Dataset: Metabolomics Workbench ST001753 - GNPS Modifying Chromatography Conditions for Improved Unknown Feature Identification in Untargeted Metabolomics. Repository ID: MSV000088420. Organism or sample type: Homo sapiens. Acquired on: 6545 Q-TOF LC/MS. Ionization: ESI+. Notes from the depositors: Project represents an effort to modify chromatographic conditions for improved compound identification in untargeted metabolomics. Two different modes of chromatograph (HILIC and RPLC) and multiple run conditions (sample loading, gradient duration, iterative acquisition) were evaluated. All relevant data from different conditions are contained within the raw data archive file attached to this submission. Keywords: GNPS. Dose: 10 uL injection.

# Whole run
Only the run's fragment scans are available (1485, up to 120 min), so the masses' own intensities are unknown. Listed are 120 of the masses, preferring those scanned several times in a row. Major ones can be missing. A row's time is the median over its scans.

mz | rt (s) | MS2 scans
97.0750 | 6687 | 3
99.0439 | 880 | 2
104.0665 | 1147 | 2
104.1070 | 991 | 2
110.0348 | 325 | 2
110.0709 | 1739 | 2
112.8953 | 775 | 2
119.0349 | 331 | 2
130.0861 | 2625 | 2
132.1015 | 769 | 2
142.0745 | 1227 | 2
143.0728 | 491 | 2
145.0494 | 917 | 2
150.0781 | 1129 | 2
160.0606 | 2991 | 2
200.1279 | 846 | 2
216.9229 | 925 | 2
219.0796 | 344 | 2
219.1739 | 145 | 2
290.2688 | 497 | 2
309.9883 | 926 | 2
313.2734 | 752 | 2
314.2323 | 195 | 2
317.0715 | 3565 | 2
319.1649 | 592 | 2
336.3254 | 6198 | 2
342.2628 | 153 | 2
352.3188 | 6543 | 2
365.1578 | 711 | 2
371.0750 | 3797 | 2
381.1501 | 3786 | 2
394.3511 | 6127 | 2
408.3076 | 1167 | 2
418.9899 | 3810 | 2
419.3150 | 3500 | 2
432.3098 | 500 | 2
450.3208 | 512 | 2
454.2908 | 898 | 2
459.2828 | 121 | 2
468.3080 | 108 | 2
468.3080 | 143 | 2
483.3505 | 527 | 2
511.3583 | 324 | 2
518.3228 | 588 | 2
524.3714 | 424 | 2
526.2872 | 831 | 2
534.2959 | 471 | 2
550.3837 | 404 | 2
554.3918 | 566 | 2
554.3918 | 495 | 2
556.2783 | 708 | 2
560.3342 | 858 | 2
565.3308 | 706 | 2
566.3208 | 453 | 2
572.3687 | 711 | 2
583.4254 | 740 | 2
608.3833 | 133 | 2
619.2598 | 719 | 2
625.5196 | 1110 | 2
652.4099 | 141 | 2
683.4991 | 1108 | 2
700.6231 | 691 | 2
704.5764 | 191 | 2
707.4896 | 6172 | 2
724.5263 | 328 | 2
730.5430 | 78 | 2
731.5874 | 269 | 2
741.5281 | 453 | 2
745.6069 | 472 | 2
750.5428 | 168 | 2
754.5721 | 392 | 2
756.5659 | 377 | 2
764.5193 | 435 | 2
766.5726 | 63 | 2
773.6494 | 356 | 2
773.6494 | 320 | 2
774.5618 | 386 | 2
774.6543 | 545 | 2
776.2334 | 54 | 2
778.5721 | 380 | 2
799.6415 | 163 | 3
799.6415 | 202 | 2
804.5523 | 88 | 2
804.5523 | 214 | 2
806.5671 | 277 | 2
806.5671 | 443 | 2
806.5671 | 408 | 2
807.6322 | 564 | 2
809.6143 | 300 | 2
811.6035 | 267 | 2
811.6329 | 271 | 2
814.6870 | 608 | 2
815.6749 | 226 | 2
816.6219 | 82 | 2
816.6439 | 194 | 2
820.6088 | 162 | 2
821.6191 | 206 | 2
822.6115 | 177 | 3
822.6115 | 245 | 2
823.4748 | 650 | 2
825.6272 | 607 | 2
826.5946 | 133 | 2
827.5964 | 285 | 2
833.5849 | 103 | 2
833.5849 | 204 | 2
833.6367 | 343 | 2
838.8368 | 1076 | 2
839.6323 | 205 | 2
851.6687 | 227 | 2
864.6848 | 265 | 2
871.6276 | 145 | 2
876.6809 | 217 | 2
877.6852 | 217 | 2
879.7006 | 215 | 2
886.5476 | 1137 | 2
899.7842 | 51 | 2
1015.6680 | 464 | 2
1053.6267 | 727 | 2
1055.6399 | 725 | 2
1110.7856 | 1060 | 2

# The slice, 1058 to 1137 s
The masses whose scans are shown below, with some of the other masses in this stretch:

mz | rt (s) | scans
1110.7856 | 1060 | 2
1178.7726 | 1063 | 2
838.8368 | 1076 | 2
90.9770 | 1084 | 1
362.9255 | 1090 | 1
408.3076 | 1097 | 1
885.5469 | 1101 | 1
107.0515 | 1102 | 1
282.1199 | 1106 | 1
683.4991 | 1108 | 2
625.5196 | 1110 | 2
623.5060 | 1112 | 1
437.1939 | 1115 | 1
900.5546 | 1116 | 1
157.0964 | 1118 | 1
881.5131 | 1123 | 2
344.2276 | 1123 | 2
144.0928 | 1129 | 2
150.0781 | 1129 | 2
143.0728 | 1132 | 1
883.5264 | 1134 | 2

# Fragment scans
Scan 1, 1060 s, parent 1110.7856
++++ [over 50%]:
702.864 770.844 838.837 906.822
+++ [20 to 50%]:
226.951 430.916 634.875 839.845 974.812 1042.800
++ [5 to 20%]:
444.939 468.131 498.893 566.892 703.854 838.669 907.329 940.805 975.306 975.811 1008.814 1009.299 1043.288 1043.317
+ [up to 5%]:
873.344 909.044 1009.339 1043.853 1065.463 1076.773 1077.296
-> Likely salt cluster ion. Confidence 0.61.

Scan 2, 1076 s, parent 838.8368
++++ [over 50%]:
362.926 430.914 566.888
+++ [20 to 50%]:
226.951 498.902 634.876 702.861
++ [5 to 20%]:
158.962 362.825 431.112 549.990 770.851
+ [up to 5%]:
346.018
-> Likely salt cluster ion. Confidence 0.92.

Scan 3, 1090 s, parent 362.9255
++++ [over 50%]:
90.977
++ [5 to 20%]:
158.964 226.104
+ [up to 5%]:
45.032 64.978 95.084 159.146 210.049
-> Likely salt cluster ion. Confidence 0.80.

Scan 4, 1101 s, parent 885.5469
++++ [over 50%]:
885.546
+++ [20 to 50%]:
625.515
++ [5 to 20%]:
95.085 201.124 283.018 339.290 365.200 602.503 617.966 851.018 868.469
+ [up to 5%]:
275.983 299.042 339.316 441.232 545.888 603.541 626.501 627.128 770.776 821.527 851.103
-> Likely formula C47H81O13P ([M+H]+, ion C47H82O13P+).

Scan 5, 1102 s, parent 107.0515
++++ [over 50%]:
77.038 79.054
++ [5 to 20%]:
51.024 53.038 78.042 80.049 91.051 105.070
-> By mass alone: 51.024 C4H3+.

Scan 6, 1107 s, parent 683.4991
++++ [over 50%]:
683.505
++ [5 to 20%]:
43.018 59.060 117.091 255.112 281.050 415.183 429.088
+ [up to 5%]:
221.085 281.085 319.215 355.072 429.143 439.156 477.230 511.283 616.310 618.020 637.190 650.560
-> By mass alone: 117.091 C6H13O2+, 59.060 C2H7N2+, 43.018 C2H3O+.

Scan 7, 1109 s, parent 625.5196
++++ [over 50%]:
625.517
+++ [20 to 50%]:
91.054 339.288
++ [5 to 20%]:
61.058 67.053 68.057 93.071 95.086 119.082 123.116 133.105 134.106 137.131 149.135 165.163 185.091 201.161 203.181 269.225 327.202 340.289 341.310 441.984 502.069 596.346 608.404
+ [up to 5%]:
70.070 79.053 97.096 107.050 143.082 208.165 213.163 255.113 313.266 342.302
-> Ion formula probably C41H69O4+.

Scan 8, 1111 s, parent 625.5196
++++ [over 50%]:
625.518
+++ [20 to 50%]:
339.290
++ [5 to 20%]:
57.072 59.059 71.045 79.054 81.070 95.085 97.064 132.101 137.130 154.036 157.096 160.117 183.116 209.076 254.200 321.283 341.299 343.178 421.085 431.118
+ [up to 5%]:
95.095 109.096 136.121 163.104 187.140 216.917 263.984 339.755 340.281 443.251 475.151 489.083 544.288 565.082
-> Ion formula probably C41H69O4+. A better scan would help confirm this.

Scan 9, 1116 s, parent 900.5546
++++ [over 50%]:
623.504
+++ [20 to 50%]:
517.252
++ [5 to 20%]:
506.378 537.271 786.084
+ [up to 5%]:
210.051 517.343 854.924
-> Level 4: C47H83NO13P+.
Annotated peaks: 537.271 = C28H41O10+; 210.051 = C6H13NO5P+

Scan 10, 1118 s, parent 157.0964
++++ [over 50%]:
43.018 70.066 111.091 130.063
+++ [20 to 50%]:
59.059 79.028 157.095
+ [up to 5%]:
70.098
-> Likely formula C7H12N2O2 ([M+H]+, ion C7H13N2O2+). A better scan would help confirm this. Confidence 0.75.
Annotated peaks: 111.091 = C6H11N2+; 70.066 = C4H8N+; 59.059 = C2H7N2+; 43.018 = C2H3O+
Chance of each structure for C7H12N2O2 [M+H]+: 4-Homoectoine, CC1=NCCCC(C(=O)O)N1, p=15%; not listed, p=85%

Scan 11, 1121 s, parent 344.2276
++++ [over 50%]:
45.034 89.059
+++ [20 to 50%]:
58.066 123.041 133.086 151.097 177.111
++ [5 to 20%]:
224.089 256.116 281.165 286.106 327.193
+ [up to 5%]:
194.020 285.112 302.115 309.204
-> The ion is C14H34NO8+. Confidence 0.99. Class: Organooxygen compounds.
Annotated peaks: 177.111 = C8H17O4+; 151.097 = C6H15O4+; 133.086 = C6H13O3+; 89.059 = C4H9O2+; 45.034 = C2H5O+

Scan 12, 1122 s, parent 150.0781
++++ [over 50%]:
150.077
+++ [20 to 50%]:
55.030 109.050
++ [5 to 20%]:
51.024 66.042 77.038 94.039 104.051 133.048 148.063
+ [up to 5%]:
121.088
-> By mass alone: 94.039 C4H4N3+, 77.038 C6H5+, 55.030 C2H3N2+.

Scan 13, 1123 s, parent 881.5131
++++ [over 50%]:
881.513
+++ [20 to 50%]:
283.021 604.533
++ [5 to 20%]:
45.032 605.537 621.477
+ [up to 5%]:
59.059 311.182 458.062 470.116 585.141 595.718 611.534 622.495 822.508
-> Likely formula C45H79O13P ([M+Na]+, ion C45H79NaO13P+). Confidence 0.79.
Annotated peaks: 881.513 = C45H79NaO13P+ (precursor); 311.182 = C15H28NaO5+

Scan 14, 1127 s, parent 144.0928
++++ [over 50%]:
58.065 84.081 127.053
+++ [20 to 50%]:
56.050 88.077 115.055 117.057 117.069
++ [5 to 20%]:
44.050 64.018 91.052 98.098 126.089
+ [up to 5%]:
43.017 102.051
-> By mass alone: 115.055 C9H7+.

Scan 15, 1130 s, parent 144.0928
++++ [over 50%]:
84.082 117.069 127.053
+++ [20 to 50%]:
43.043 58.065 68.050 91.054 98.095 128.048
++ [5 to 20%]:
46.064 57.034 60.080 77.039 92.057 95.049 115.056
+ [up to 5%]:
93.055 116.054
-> By mass alone: 117.069 C9H9+, 91.054 C7H7+, 77.039 C6H5+.

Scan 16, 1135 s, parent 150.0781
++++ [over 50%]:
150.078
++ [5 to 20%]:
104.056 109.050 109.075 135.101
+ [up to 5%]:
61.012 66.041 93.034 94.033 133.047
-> By mass alone: 109.075 C6H9N2+, 93.034 C6H5O+.

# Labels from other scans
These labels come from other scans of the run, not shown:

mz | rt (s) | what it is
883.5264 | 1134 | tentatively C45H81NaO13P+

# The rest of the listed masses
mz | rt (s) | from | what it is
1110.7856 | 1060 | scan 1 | probably a salt cluster ion
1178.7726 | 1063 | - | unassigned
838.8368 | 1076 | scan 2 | probably a salt cluster ion
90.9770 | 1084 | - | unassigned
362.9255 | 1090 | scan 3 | probably a salt cluster ion
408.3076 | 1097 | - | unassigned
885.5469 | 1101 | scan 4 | probably C47H81O13P [M+H]+
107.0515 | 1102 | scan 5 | unassigned
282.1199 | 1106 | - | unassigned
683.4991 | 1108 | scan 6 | unassigned
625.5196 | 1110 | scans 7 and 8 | tentatively C41H69O4+
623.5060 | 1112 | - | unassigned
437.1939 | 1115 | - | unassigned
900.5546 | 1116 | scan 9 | C47H83NO13P+
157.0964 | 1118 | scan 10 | probably C7H12N2O2 [M+H]+
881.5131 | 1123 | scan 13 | probably C45H79O13P [M+Na]+
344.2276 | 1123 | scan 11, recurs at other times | C14H34NO8+ (perhaps background, or a peak's tail)
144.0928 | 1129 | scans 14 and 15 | unassigned
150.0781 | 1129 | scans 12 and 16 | unassigned
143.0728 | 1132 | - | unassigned